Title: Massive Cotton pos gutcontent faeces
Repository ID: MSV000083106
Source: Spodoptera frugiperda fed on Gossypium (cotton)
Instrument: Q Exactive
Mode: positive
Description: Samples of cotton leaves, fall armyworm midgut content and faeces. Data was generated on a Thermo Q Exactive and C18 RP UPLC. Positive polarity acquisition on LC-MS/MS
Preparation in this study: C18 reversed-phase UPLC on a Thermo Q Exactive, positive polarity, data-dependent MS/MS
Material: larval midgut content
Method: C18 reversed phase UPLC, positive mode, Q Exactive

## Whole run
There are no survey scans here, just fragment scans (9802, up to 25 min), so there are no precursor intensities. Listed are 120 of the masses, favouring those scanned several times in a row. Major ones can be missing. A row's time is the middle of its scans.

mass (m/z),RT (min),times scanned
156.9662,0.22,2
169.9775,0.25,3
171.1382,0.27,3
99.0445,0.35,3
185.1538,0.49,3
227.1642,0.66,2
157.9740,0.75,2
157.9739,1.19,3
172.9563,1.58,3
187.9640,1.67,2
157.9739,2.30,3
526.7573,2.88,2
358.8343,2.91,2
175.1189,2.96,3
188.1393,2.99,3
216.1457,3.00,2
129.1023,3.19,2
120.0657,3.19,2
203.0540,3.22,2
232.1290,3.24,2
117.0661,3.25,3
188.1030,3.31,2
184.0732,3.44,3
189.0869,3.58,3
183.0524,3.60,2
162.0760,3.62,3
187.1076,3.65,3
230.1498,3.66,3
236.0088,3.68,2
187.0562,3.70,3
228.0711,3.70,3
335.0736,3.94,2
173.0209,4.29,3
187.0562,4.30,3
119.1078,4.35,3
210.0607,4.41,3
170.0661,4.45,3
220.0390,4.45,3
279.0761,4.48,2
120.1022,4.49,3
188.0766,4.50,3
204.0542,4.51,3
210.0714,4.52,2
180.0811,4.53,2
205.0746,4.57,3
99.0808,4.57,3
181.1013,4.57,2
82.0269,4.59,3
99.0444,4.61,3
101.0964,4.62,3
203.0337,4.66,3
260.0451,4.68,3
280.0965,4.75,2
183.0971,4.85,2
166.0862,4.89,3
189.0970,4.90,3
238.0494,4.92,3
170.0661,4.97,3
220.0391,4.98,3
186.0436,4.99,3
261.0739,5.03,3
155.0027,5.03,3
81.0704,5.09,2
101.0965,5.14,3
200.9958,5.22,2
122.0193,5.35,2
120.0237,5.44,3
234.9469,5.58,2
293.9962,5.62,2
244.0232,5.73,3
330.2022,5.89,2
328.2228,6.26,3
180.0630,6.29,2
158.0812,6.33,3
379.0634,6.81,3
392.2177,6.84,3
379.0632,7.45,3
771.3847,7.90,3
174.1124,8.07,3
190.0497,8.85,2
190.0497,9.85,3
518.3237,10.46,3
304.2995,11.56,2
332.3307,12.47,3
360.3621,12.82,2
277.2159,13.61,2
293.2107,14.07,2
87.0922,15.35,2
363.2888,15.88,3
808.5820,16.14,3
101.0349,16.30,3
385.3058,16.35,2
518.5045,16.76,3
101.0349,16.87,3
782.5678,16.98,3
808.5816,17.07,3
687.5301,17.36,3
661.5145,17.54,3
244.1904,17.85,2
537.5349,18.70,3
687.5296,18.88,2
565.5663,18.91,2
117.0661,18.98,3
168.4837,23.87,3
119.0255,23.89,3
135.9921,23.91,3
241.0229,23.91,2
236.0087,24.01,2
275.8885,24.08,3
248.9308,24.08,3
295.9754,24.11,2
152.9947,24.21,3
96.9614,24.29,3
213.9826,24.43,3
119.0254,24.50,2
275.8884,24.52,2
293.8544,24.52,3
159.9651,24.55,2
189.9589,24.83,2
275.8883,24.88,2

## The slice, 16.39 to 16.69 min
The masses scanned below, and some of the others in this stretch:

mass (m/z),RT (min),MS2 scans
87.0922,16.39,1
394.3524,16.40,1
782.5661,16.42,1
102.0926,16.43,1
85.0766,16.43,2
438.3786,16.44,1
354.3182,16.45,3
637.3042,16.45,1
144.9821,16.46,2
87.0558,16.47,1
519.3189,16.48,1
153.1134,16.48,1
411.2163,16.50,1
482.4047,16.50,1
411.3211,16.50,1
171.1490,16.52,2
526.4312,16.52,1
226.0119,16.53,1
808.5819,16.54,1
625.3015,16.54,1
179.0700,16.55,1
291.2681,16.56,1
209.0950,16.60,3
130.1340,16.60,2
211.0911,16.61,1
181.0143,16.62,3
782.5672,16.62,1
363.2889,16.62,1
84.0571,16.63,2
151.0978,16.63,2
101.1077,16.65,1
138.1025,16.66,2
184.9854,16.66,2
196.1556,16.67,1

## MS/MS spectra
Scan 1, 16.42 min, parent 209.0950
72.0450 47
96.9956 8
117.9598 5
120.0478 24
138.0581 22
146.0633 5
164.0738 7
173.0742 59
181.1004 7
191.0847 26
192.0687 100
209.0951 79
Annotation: Tentative composition C7H17N2O3S+. This spectrum alone may not be enough to confirm it.
Peak assignments: 72.0450 = C3H6NO+ | 96.9956 = CH5O3S+ | 120.0478 = C4H10NOS+ | 138.0581 = C4H12NO2S+ | 146.0633 = C6H12NOS+ | 164.0738 = C6H14NO2S+ | 173.0742 = C7H13N2OS+ | 181.1004 = C6H17N2O2S+ | 191.0847 = C7H15N2O2S+ | 192.0687 = C7H14NO3S+ | 209.0951 = precursor

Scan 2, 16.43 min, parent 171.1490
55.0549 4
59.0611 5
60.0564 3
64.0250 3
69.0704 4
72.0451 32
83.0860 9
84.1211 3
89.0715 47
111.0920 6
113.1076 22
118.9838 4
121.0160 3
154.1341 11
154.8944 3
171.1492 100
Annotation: [M+H]+ of C9H18N2O; best candidate, uncertain: 3-Cyclohexyl-1,1-dimethylurea, CN(C)C(=O)NC1CCCCC1.
Candidates for C9H18N2O [M+H]+, with the chance of each: 3-Cyclohexyl-1,1-dimethylurea, CN(C)C(=O)NC1CCCCC1: 0.66 | something else: 0.34
Peak assignments: 55.0549 = C4H7+ | 59.0611 = C2H7N2+ | 69.0704 = C5H9+ | 72.0451 = C3H6NO+ | 83.0860 = C6H11+ | 89.0715 = C3H9N2O+ | 111.0920 = C6H11N2+ | 113.1076 = C6H13N2+ | 171.1492 = precursor

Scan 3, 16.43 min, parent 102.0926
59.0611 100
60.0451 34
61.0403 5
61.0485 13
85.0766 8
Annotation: Precursor loses C3H6 to 60.0451. Small ions: 60.0451 C2H6NO+, 59.0611 C2H7N2+. No formula scored well. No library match.

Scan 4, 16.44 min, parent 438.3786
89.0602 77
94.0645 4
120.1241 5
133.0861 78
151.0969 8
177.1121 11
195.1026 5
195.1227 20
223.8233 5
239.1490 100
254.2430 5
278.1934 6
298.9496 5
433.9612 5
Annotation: Likely formula C23H48O6 ([M+NH4]+, ion C23H52NO6+).
Candidates for C23H48O6 [M+NH4]+, with the chance of each: 2-[2-[2-[2-(2-tridecoxyethoxy)ethoxy]ethoxy]ethoxy]ethanol, CCCCCCCCCCCCCOCCOCCOCCOCCOCCO: 0.20 | CCCCCCCCCCCC(C)OCCOCCOCCOCCOCCO (in silico): 0.11 | something else: 0.69
Peak assignments: 151.0969 = C6H15O4+ | 195.1227 = C8H19O5+ | 239.1490 = C10H23O6+

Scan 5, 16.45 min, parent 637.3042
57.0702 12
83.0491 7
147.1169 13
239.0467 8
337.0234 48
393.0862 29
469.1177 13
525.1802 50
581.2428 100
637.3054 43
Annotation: [M+H]+ of C33H50O8P2; best candidate, uncertain: CC(C)(C)c1ccc(OP2(=O)OCC3(CO2)COP(=O)(Oc2ccc(C(C)(C)C)cc2C(C)(C)C)OC3)c(C(C)(C)C)c1.
Candidates for C33H50O8P2 [M+H]+, with the chance of each: CC(C)(C)c1ccc(OP2(=O)OCC3(CO2)COP(=O)(Oc2ccc(C(C)(C)C)cc2C(C)(C)C)OC3)c(C(C)(C)C)c1: 0.65 | something else: 0.35
Peak assignments: 57.0702 = C4H9+ | 83.0491 = C5H7O+ | 147.1169 = C11H15+ | 239.0467 = C11H12O4P+ | 393.0862 = C15H23O8P2+ | 469.1177 = C21H27O8P2+ | 525.1802 = C25H35O8P2+ | 581.2428 = C29H43O8P2+ | 637.3054 = precursor

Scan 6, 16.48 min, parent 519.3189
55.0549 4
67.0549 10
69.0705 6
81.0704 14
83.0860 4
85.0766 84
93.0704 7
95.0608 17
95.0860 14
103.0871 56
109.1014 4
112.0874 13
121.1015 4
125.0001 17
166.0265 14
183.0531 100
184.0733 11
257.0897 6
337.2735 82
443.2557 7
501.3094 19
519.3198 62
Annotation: Precursor loses H2O to 501.3094. Small ions: 112.0874 C5H10N3+, 103.0871 C4H11N2O+, 95.0860 C7H11+, 95.0608 C5H7N2+, 93.0704 C7H9+, 85.0766 C4H9N2+, 81.0704 C6H9+, 69.0705 C5H9+, 67.0549 C5H7+. No formula scored well. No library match.

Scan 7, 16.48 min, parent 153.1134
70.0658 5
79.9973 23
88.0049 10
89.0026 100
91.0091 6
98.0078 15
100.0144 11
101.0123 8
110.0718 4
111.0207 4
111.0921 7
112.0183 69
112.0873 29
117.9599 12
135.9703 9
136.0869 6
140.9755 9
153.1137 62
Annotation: Tentative composition C7H13N4+. Some main peaks are unassigned, so the spectrum may be mixed.

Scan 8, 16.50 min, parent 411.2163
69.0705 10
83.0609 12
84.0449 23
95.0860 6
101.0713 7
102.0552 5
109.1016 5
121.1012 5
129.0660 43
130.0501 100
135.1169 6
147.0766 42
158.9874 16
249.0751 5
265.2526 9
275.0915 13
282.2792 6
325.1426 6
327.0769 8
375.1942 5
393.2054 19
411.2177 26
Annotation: Tentative composition C25H31O5+. This scan alone may not settle the call. Some main peaks are unassigned, so the spectrum may be mixed.

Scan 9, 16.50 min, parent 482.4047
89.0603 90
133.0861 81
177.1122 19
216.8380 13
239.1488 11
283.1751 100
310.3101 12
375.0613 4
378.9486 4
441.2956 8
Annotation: Likely formula C25H52O7 ([M+NH4]+, ion C25H56NO7+).
Candidates for C25H52O7 [M+NH4]+, with the chance of each: CCCCCCCCCCCCCOCCOCCOCCOCCOCCOCCO: 0.27 | CCCCCCCCCCCC(C)OCCOCCOCCOCCOCCOCCO (in silico): 0.08 | something else: 0.65
Peak assignments: 239.1488 = C10H23O6+ | 283.1751 = C12H27O7+

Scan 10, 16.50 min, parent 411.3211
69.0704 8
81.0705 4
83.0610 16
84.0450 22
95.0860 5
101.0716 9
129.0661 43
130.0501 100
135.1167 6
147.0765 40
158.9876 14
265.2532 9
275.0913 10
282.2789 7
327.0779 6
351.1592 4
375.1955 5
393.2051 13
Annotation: Likely formula C23H42N2O4 ([M+H]+, ion C23H43N2O4+).
Peak assignments: 69.0704 = C5H9+ | 81.0705 = C6H9+ | 83.0610 = C4H7N2+ | 84.0450 = C4H6NO+ | 95.0860 = C7H11+ | 101.0716 = C4H9N2O+ | 129.0661 = C5H9N2O2+ | 130.0501 = C5H8NO3+ | 135.1167 = C10H15+ | 147.0765 = C5H11N2O3+ | 265.2532 = C18H33O+

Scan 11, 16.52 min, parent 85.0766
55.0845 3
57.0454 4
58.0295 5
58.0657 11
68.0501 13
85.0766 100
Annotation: Likely formula C4H8N2 ([M+H]+, ion C4H9N2+).
Peak assignments: 57.0454 = C2H5N2+ | 58.0657 = C3H8N+ | 68.0501 = C4H6N+ | 85.0766 = precursor

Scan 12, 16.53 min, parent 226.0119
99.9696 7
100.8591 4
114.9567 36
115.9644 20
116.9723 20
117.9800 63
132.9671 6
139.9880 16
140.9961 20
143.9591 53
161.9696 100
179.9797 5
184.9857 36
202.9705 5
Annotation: Likely inorganic or metal-containing ion.

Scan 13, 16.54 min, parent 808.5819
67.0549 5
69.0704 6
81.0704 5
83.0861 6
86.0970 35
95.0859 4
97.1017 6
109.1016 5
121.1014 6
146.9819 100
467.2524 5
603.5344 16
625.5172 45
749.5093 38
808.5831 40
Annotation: Likely formula C44H84NO8P ([M+Na]+, ion C44H84NNaO8P+).
Peak assignments: 67.0549 = C5H7+ | 69.0704 = C5H9+ | 81.0704 = C6H9+ | 83.0861 = C6H11+ | 86.0970 = C5H12N+ | 95.0859 = C7H11+ | 97.1017 = C7H13+ | 109.1016 = C8H13+ | 121.1014 = C9H13+ | 146.9819 = C2H5NaO4P+ | 749.5093 = C41H75NaO8P+ | 808.5831 = precursor

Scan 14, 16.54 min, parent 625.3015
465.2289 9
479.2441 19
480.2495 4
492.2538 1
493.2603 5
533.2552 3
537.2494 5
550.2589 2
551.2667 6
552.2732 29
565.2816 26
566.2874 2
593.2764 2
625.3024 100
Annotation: Likely formula C36H40N4O6 ([M+H]+, ion C36H41N4O6+).
Candidates for C36H40N4O6 [M+H]+, with the chance of each: COC(=O)CCC1=C(C)c2cc3[nH]c(cc3C)cc3[nH]c(cc4nc(cc1n2)C(CCC(=O)OC)=C4C)c(CCC(=O)OC)c3C: 0.10 | COC(=O)CCC1=C(C)c2cc3[nH]c(cc4[nH]c(cc5nc(cc1n2)C(CCC(=O)OC)=C5C)c(=C(C)O)c4C)c(=C(C)O)c3C: 0.03 | something else: 0.87
Peak assignments: 492.2538 = C33H34NO3+ | 533.2552 = C33H33N4O3+ | 537.2494 = C32H33N4O4+ | 551.2667 = C33H35N4O4+ | 552.2732 = C33H36N4O4+• | 565.2816 = C34H37N4O4+ | 593.2764 = C35H37N4O5+ | 625.3024 = precursor

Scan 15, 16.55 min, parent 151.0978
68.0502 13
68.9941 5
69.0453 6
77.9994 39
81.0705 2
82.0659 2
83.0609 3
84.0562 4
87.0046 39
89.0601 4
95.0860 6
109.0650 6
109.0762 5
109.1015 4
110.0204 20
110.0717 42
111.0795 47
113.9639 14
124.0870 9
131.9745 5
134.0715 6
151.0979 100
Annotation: The ion is C7H11N4+.

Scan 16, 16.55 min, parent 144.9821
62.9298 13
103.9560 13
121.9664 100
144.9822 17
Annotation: Likely inorganic or metal-containing ion.

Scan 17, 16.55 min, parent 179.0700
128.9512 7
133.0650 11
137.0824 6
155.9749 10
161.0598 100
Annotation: Likely formula C10H10O3 ([M+H]+, ion C10H11O3+).
Candidates for C10H10O3 [M+H]+, with the chance of each: Mellein, CC1Cc2cccc(O)c2C(=O)O1: 0.09 | 4-Methoxycinnamic acid, COc1ccc(C=CC(=O)O)cc1: 0.05 | something else: 0.86
Peak assignments: 133.0650 = C9H9O+ | 161.0598 = C10H9O2+

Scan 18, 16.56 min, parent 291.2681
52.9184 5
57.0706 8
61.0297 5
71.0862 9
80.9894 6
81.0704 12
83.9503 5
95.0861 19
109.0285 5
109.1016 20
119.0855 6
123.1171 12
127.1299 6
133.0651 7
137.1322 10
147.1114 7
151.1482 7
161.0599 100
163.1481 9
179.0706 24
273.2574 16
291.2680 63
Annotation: The ion is C20H35O+.

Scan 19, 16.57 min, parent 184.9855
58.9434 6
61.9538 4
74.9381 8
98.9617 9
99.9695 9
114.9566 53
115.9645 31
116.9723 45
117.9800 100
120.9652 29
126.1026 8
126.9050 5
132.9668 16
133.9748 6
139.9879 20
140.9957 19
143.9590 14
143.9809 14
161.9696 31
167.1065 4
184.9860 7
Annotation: Likely inorganic or metal-containing ion.

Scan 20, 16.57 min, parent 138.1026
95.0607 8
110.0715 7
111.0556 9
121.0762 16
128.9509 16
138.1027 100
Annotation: Likely formula C7H11N3 ([M+H]+, ion C7H12N3+).
Candidates for C7H11N3 [M+H]+, with the chance of each: 5,6,7,8-tetrahydroimidazo[1,5-a]pyridin-7-amine, NC1CCn2cncc2C1: 0.12 | 1-pyrazin-2-ylpropan-2-amine, CC(N)Cc1cnccn1: 0.03 | 1-(5-methylpyrimidin-4-yl)ethanamine, Cc1cncnc1C(C)N: 0.03 | something else: 0.82
Peak assignments: 95.0607 = C5H7N2+ | 110.0715 = C5H8N3+ | 121.0762 = C7H9N2+ | 138.1027 = precursor

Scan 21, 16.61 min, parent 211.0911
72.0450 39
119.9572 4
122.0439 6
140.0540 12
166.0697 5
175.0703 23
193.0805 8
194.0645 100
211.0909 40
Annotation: Precursor loses NH3 to 194.0645, 2 H2O to 175.0703. Small ions: 72.0450 C3H6NO+. No formula scored well. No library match.

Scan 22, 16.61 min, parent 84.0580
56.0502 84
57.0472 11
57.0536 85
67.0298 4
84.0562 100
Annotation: Likely formula C3H5N3 ([M+H]+, ion C3H6N3+).

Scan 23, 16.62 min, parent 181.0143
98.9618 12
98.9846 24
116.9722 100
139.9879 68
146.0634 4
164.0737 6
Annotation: Likely inorganic or metal-containing ion. This scan alone may not settle the call.

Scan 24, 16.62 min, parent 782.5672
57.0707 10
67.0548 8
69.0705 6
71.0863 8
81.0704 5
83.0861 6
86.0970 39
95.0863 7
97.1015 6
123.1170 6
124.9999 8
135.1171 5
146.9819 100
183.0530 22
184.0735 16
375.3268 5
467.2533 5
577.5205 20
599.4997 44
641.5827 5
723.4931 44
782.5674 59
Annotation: Tentative composition C42H82NNaO8P+.
Peak assignments: 57.0707 = C4H9+ | 67.0548 = C5H7+ | 69.0705 = C5H9+ | 71.0863 = C5H11+ | 81.0704 = C6H9+ | 83.0861 = C6H11+ | 86.0970 = C5H12N+ | 95.0863 = C7H11+ | 97.1015 = C7H13+ | 123.1170 = C9H15+ | 135.1171 = C10H15+ | 146.9819 = C2H5NaO4P+ | 183.0530 = C8H9NO4+• | 375.3268 = C25H43O2+ | 467.2533 = C23H41NaO6P+ | 577.5205 = C37H69O4+ | 782.5674 = precursor

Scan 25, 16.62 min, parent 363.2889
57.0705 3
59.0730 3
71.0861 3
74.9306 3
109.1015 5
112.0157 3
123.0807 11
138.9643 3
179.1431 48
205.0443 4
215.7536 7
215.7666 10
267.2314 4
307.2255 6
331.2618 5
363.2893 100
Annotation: Tentatively methyl 11-(3,4-dimethyl-5-pentylfuran-2-yl)undec-10-enoate, CCCCCc1oc(C=CCCCCCCCCC(=O)OC)c(C)c1C or a related isomer (C23H38O3, [M+H]+). This scan alone may not settle the call.
Peak assignments: 57.0705 = C4H9+ | 71.0861 = C5H11+ | 109.1015 = C8H13+ | 123.0807 = C8H11O+ | 179.1431 = C12H19O+ | 363.2893 = precursor

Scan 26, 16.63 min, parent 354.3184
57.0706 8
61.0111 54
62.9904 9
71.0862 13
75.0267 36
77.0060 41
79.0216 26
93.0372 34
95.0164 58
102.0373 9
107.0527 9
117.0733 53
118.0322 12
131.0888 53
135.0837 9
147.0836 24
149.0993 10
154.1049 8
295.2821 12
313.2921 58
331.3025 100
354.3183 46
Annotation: Small ions: 71.0862 C5H11+. No formula scored well. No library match.

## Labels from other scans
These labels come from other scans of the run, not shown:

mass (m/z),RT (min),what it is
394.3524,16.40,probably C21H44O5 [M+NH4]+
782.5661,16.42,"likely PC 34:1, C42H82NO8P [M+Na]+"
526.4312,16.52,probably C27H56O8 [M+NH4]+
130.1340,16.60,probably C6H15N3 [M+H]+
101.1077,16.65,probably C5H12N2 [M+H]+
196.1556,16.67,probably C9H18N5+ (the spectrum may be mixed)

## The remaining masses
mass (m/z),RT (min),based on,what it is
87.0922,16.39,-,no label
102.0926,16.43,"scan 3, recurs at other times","no label (perhaps background, or a peak's tail)"
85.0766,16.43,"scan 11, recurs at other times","probably C4H8N2 [M+H]+ (perhaps background, or a peak's tail)"
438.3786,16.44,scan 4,probably C23H48O6 [M+NH4]+
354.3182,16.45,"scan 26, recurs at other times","no label (perhaps background, or a peak's tail)"
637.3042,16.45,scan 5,"tentatively CC(C)(C)c1ccc(OP2(=O)OCC3(CO2)COP(=O)(Oc2ccc(C(C)(C)C)cc2C(C)(C)C)OC3)c(C(C)(C)C)c1, C33H50O8P2 [M+H]+, usually a lab contaminant"
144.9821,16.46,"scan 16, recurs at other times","probably an inorganic or metal-containing ion (perhaps background, or a peak's tail)"
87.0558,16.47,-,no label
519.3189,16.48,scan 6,no label
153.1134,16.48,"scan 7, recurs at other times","tentatively C7H13N4+ (the spectrum may be mixed) (perhaps background, or a peak's tail)"
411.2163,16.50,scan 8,tentatively C25H31O5+ (the spectrum may be mixed)
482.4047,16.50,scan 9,probably C25H52O7 [M+NH4]+
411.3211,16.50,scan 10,probably C23H42N2O4 [M+H]+
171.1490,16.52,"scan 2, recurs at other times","tentatively 3-Cyclohexyl-1,1-dimethylurea, C9H18N2O [M+H]+ (perhaps background, or a peak's tail)"
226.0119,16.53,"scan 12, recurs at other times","probably an inorganic or metal-containing ion (perhaps background, or a peak's tail)"
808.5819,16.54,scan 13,probably C44H84NO8P [M+Na]+
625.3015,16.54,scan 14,probably C36H40N4O6 [M+H]+
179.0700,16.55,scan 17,probably C10H10O3 [M+H]+
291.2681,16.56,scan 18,probably C20H35O+
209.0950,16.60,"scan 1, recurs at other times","tentatively C7H17N2O3S+ (perhaps background, or a peak's tail)"
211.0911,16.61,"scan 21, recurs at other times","no label (perhaps background, or a peak's tail)"
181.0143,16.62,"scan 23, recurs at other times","probably an inorganic or metal-containing ion (perhaps background, or a peak's tail)"
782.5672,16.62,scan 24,tentatively C42H82NNaO8P+
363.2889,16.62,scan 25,"tentatively methyl 11-(3,4-dimethyl-5-pentylfuran-2-yl)undec-10-enoate or an isomer, C23H38O3 [M+H]+"
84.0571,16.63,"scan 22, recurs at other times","probably C3H5N3 [M+H]+ (perhaps background, or a peak's tail)"
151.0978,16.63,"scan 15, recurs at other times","probably C7H11N4+ (perhaps background, or a peak's tail)"
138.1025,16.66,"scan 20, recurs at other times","probably C7H11N3 [M+H]+ (perhaps background, or a peak's tail)"
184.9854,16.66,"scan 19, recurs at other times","probably an inorganic or metal-containing ion (perhaps background, or a peak's tail)"